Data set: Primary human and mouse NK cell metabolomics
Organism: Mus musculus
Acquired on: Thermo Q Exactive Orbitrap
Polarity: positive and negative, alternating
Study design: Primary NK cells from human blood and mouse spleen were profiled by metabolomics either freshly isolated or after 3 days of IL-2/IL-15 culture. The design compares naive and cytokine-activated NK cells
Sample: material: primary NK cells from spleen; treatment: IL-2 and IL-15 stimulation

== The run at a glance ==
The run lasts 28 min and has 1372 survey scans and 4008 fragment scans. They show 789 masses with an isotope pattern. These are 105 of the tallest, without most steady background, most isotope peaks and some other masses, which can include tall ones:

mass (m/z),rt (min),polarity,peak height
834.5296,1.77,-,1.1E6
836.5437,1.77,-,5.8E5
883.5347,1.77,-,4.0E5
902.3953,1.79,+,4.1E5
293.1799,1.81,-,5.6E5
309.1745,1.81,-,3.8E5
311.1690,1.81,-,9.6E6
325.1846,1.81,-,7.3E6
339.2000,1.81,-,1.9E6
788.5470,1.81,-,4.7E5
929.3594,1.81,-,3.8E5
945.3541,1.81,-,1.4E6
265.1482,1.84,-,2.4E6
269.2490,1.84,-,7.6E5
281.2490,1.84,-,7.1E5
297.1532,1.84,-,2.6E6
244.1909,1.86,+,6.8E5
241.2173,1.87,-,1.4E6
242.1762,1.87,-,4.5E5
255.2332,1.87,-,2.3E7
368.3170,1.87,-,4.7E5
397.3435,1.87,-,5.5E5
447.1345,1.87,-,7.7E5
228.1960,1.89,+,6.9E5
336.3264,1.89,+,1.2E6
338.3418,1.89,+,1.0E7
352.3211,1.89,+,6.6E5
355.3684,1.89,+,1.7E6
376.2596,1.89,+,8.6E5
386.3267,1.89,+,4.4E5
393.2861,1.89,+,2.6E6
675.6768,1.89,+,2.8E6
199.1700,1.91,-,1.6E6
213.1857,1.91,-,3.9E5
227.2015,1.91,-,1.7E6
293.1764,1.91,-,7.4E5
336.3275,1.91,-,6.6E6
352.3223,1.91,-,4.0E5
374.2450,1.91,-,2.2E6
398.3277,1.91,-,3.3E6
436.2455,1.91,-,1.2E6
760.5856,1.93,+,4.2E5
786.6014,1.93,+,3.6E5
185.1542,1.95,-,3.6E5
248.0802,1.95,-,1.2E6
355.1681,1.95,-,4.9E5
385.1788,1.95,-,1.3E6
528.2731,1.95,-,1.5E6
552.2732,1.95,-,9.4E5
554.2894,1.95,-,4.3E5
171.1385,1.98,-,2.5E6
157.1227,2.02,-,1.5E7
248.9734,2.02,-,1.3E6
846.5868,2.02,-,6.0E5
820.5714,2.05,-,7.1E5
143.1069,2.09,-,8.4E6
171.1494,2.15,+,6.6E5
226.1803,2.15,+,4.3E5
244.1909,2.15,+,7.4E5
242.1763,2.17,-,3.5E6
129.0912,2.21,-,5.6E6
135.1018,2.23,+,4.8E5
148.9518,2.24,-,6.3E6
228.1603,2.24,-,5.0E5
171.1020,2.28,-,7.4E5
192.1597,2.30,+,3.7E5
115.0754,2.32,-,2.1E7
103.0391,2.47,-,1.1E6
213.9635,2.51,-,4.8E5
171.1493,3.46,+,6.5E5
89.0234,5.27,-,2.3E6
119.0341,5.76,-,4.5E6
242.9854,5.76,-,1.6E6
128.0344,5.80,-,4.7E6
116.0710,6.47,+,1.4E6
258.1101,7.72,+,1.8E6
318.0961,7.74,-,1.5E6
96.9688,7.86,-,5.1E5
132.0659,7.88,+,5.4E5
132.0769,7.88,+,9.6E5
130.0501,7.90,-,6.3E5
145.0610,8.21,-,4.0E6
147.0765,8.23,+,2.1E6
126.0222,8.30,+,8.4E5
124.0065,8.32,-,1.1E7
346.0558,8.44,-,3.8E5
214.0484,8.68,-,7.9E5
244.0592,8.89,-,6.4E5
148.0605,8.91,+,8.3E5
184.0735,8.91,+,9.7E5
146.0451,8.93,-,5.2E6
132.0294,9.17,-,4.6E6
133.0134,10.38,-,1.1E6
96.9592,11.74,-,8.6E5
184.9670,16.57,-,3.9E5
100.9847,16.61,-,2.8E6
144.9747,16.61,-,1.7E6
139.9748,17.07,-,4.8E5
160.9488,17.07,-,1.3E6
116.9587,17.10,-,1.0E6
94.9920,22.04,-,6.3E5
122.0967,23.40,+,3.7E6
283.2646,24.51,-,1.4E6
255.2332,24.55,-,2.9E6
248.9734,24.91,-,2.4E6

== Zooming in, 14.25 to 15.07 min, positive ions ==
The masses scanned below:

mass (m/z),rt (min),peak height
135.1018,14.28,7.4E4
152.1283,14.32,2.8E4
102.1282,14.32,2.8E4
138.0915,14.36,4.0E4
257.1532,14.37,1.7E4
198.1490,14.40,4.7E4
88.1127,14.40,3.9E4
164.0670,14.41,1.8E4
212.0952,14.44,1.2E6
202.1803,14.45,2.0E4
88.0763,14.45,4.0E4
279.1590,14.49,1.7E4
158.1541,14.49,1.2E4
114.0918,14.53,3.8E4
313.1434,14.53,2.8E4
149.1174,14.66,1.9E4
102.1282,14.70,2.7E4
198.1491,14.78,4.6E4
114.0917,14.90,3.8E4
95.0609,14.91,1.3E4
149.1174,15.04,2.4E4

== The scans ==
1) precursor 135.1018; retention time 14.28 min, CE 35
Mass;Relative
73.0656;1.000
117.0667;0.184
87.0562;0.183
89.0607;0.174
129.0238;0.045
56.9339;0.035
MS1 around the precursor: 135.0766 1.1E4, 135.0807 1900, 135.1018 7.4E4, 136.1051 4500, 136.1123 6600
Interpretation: [M+H]+ of C6H14O3; a weak lead is 2-(2-Ethoxyethoxy)ethanol, CCOCCOCCO or something close to it. Confidence 0.52. Likely class: Organooxygen compounds.
Candidates for C6H14O3 [M+H]+, with the chance of each:
2-(2-Ethoxyethoxy)ethanol, CCOCCOCCO 47%
other 53%
Peak formulas, by exact mass:
73.0656: C4H9O+ (loss of C2H6O2)
89.0607: C4H9O2+ (loss of C2H6O)

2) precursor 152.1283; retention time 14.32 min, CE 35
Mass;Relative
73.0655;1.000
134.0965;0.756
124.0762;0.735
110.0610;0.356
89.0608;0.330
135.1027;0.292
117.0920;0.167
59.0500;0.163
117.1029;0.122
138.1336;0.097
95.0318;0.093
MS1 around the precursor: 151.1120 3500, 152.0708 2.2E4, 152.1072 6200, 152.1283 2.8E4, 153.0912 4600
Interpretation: [M+NH4]+ of C6H14O3; a weak lead is 2-(2-Ethoxyethoxy)ethanol, CCOCCOCCO or something close to it. The spectrum may be mixed.

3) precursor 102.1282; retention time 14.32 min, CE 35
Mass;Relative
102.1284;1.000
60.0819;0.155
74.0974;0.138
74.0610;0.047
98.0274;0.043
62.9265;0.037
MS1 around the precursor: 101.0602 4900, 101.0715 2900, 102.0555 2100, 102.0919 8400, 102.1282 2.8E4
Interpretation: Composition C6H16N+; not identified further. Confidence 0.95. Likely class: Organonitrogen compounds.
Peak formulas, by exact mass:
60.0819: C3H10N+ (loss of C3H6)
74.0974: C4H12N+ (loss of C2H4)
102.1284: C6H16N+ (precursor)

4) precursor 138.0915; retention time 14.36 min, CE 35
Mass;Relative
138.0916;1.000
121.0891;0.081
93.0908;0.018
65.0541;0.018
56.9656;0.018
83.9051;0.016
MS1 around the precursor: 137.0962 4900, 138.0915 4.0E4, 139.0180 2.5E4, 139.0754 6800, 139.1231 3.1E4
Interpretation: Composition C8H12NO+; not identified further. Confidence 0.94.

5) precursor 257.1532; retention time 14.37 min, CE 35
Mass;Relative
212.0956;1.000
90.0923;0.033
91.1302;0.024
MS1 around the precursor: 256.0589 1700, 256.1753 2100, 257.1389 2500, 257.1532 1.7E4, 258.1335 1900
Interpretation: Ion formula probably C12H21N2O4+. This ion alone may not settle the call. Some main peaks are unassigned, so the spectrum may be mixed.

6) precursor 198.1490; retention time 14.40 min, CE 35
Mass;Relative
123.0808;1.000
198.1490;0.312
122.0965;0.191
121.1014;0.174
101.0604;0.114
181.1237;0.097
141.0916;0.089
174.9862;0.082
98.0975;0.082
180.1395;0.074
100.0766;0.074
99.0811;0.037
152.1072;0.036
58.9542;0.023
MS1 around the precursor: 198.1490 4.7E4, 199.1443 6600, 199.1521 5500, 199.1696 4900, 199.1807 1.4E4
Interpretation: Composition C11H20NO2+; not identified further. Confidence 1.00.
Peak formulas, by exact mass:
98.0975: C6H12N+
100.0766: C5H10NO+ (loss of C6H10O)
101.0604: C5H9O2+ (loss of C6H11N)
121.1014: C9H13+ (loss of C2H7NO2)
122.0965: C8H12N+ (loss of C3H8O2)
123.0808: C8H11O+ (loss of C3H9NO)
141.0916: C8H13O2+ (loss of C3H7N)
180.1395: C11H18NO+ (loss of H2O)
181.1237: C11H17O2+ (loss of NH3)
198.1490: C11H20NO2+ (precursor)

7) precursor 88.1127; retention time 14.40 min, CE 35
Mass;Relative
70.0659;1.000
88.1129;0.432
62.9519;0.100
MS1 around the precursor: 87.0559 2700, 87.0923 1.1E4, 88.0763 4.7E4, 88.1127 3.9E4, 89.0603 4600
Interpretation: Ion formula probably C5H14N+. A better scan would help confirm this. The spectrum may be mixed.

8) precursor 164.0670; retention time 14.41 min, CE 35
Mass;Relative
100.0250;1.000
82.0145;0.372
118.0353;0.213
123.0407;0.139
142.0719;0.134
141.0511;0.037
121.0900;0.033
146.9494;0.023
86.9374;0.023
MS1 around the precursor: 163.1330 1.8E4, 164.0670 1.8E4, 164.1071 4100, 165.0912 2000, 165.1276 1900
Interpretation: Reads as magnesium adduct ion (MgC6H10N3O+). Confidence 0.56.

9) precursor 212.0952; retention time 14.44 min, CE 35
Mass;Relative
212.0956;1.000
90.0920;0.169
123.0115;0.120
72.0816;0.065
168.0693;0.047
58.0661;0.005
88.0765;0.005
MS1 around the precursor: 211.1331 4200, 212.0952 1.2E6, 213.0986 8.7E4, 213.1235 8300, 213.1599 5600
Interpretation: Composition C7H18NO4S+; not identified further. Confidence 1.00. Likely class: Organic sulfonic acids and derivatives.
Peak formulas, by exact mass:
72.0816: C4H10N+
90.0920: C4H12NO+
123.0115: C3H7O3S+ (loss of C4H11NO)
168.0693: C5H14NO3S+ (loss of C2H4O)
212.0956: C7H18NO4S+ (precursor)

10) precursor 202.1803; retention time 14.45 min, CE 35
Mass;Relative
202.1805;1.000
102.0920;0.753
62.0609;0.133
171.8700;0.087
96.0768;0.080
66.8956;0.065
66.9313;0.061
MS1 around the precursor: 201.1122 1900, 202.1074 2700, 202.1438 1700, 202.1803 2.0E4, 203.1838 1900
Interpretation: [M+H]+ of C11H23NO2, probably 4-Hydroxy-1-(2-hydroxyethyl)-2,2,6,6-tetramethylpiperidine, CC1(C)CC(O)CC(C)(C)N1CCO. Confidence 0.77.
Candidates for C11H23NO2 [M+H]+, with the chance of each:
4-Hydroxy-1-(2-hydroxyethyl)-2,2,6,6-tetramethylpiperidine, CC1(C)CC(O)CC(C)(C)N1CCO 77%
other 23%
Peak formulas, by exact mass:
62.0609: C2H8NO+
102.0920: C5H12NO+
202.1805: C11H24NO2+ (precursor)

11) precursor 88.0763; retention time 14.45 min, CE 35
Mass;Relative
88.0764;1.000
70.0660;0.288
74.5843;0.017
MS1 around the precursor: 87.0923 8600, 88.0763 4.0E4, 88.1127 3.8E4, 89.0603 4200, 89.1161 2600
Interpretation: C4H10NO+; most likely C4H9NO as [M+H]+. No structure assigned. A better scan would help confirm this. Confidence 0.82.
Candidates for C4H9NO [M+H]+, with the chance of each:
Dimethylacetamide, CC(=O)N(C)C 12%
1-hydroxy-2,2-dimethylaziridine, CC1(C)CN1O 5%
Isobutyramide, CC(C)C(N)=O 5%
other 78%
Peak formulas, by exact mass:
70.0660: C4H8N+ (loss of H2O)
88.0764: C4H10NO+ (precursor)

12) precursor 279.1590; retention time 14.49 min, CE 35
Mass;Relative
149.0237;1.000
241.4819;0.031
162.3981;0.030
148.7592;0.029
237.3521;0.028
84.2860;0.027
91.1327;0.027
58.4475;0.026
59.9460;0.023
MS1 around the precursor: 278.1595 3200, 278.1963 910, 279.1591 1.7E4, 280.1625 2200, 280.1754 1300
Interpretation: Composition C16H23O4+; not identified further. Confidence 0.90. Likely class: Benzene and substituted derivatives. A better scan would help confirm this.
Candidates for C16H22O4 [M+H]+, with the chance of each:
Dibutyl phthalate, CCCCOC(=O)c1ccccc1C(=O)OCCCC 24%
Diisobutyl phthalate, CC(C)COC(=O)c1ccccc1C(=O)OCC(C)C 5%
Octyl hydrogen phthalate, CCCCCCCCOC(=O)c1ccccc1C(=O)O 4%
other 67%
Peak formulas, by exact mass:
149.0237: C8H5O3+

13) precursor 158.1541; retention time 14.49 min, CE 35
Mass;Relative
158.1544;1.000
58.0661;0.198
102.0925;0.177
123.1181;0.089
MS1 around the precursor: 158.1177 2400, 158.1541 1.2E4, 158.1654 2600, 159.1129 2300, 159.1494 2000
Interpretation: Composition C9H20NO+; not identified further. Confidence 0.97.
Candidates for C9H19NO [M+H]+, with the chance of each:
2,2,6,6-Tetramethyl-4-piperidinol, CC1(C)CC(O)CC(C)(C)N1 37%
other 63%
Peak formulas, by exact mass:
58.0661: C3H8N+
102.0925: C5H12NO+ (loss of C4H8)
123.1181: C9H15+ (loss of H2O + NH3)
158.1544: C9H20NO+ (precursor)

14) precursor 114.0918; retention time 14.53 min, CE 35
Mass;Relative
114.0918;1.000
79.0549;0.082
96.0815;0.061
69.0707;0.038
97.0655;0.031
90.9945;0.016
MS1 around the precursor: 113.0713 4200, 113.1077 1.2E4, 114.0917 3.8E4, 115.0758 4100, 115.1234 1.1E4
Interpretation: Composition C6H12NO+; not identified further. Confidence 1.00.
Peak formulas, by exact mass:
69.0707: C5H9+ (loss of CH3NO)
79.0549: C6H7+ (loss of H2O + NH3)
96.0815: C6H10N+ (loss of H2O)
97.0655: C6H9O+ (loss of NH3)
114.0918: C6H12NO+ (precursor)

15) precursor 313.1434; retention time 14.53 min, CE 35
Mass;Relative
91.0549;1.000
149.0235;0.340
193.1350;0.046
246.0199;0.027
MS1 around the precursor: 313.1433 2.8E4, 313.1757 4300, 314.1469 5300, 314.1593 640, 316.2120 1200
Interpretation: Likely Benzyl butyl phthalate, CCCCOC(=O)c1ccccc1C(=O)OCc1ccccc1 or a close isomer (C19H20O4, [M+H]+). Confidence 0.86. Likely class: Benzene and substituted derivatives.
Peak formulas, by exact mass:
91.0549: C7H7+
149.0235: C8H5O3+

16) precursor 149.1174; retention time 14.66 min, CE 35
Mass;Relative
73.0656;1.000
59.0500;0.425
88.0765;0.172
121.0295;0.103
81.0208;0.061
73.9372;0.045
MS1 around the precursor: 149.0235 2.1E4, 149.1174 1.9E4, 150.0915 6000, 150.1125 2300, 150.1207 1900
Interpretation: C7H17O3+; most likely C7H16O3 as [M+H]+. No structure assigned. Confidence 0.97. Likely class: Organooxygen compounds.
Candidates for C7H16O3 [M+H]+, with the chance of each:
1-(1-methoxypropan-2-yloxy)propan-2-ol, COCC(C)OCC(C)O 10%
2-(2-methoxypropoxy)propan-1-ol, COC(C)COC(C)CO 3%
other 87%
Peak formulas, by exact mass:
59.0500: C3H7O+ (loss of C4H10O2)
73.0656: C4H9O+ (loss of C3H8O2)

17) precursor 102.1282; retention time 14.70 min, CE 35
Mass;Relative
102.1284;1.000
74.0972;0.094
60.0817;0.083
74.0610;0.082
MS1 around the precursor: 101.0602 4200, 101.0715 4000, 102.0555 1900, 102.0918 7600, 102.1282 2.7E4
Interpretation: Composition C6H16N+; not identified further. Confidence 1.00. Likely class: Organonitrogen compounds.
Peak formulas, by exact mass:
60.0817: C3H10N+ (loss of C3H6)
74.0972: C4H12N+ (loss of C2H4)
102.1284: C6H16N+ (precursor)

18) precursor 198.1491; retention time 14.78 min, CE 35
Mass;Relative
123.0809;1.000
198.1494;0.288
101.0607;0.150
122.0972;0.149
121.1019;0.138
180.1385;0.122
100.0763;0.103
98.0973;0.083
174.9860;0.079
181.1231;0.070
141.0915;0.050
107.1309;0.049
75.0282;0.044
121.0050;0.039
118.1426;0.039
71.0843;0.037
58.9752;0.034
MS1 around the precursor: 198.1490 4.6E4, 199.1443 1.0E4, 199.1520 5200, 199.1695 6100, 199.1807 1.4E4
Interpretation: Composition C11H20NO2+; not identified further. Confidence 1.00.
Peak formulas, by exact mass:
98.0973: C6H12N+
100.0763: C5H10NO+ (loss of C6H10O)
101.0607: C5H9O2+ (loss of C6H11N)
121.1019: C9H13+ (loss of C2H7NO2)
122.0972: C8H12N+ (loss of C3H8O2)
123.0809: C8H11O+ (loss of C3H9NO)
141.0915: C8H13O2+ (loss of C3H7N)
180.1385: C11H18NO+ (loss of H2O)
181.1231: C11H17O2+ (loss of NH3)
198.1494: C11H20NO2+ (precursor)

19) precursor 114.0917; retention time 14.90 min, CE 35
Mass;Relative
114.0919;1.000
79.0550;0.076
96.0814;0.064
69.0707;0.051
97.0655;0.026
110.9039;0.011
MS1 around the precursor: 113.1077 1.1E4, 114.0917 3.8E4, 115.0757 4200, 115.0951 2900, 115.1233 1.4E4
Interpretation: Composition C6H12NO+; not identified further. Confidence 1.00.
Peak formulas, by exact mass:
69.0707: C5H9+ (loss of CH3NO)
79.0550: C6H7+ (loss of H2O + NH3)
96.0814: C6H10N+ (loss of H2O)
97.0655: C6H9O+ (loss of NH3)
114.0919: C6H12NO+ (precursor)

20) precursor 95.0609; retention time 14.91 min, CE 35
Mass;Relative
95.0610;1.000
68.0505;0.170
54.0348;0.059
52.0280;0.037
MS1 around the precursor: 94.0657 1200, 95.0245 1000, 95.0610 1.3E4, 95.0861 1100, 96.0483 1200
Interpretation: Composition C5H7N2+; not identified further. Confidence 0.99.
Peak formulas, by exact mass:
54.0348: C3H4N+ (loss of C2H3N)
68.0505: C4H6N+ (loss of HCN)
95.0610: C5H7N2+ (precursor)

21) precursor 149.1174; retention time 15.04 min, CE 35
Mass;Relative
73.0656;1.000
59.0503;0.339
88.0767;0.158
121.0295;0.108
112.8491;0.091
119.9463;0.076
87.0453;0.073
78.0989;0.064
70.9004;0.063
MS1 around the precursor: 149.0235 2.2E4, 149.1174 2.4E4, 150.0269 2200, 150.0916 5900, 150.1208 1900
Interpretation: C7H17O3+; most likely C7H16O3 as [M+H]+. No structure assigned. Confidence 0.96. Likely class: Organooxygen compounds.
Candidates for C7H16O3 [M+H]+, with the chance of each:
1-(1-methoxypropan-2-yloxy)propan-2-ol, COCC(C)OCC(C)O 10%
2-(2-methoxypropoxy)propan-1-ol, COC(C)COC(C)CO 3%
other 87%
Peak formulas, by exact mass:
59.0503: C3H7O+ (loss of C4H10O2)
73.0656: C4H9O+ (loss of C3H8O2)
87.0453: C4H7O2+

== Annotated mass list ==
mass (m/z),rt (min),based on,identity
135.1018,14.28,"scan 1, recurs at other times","tentatively 2-(2-Ethoxyethoxy)ethanol or an isomer, C6H14O3 [M+H]+, usually a lab contaminant (perhaps background, or a peak's tail)"
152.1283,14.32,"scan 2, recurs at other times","tentatively 2-(2-Ethoxyethoxy)ethanol or an isomer, C6H14O3 [M+NH4]+ (the spectrum may be mixed), usually a lab contaminant (perhaps background, or a peak's tail)"
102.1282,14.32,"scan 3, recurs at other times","C6H16N+ (perhaps background, or a peak's tail)"
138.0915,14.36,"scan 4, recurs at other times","C8H12NO+ (perhaps background, or a peak's tail)"
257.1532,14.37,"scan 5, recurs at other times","tentatively C12H21N2O4+ (the spectrum may be mixed) (perhaps background, or a peak's tail)"
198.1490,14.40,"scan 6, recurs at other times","C11H20NO2+ (perhaps background, or a peak's tail)"
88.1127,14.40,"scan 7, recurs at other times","tentatively C5H14N+ (the spectrum may be mixed) (perhaps background, or a peak's tail)"
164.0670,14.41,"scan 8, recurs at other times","probably a magnesium adduct ion (perhaps background, or a peak's tail)"
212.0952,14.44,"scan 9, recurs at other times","C7H18NO4S+ (perhaps background, or a peak's tail)"
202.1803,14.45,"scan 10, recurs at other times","likely 4-Hydroxy-1-(2-hydroxyethyl)-2,2,6,6-tetramethylpiperidine, C11H23NO2 [M+H]+, usually a lab contaminant (perhaps background, or a peak's tail)"
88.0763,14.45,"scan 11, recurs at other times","probably C4H9NO [M+H]+ (perhaps background, or a peak's tail)"
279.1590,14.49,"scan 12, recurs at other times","probably C16H23O4+ (perhaps background, or a peak's tail)"
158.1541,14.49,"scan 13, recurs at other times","C9H20NO+ (perhaps background, or a peak's tail)"
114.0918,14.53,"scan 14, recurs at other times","C6H12NO+ (perhaps background, or a peak's tail)"
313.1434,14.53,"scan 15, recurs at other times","likely Benzyl butyl phthalate or an isomer, C19H20O4 [M+H]+, usually a lab contaminant (perhaps background, or a peak's tail)"
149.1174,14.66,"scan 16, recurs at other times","probably C7H16O3 [M+H]+ (perhaps background, or a peak's tail)"
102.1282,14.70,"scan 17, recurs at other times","C6H16N+ (perhaps background, or a peak's tail)"
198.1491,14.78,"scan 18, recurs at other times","C11H20NO2+ (perhaps background, or a peak's tail)"
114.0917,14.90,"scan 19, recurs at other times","C6H12NO+ (perhaps background, or a peak's tail)"
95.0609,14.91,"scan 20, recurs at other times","C5H7N2+ (perhaps background, or a peak's tail)"
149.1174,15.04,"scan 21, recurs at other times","probably C7H16O3 [M+H]+ (perhaps background, or a peak's tail)"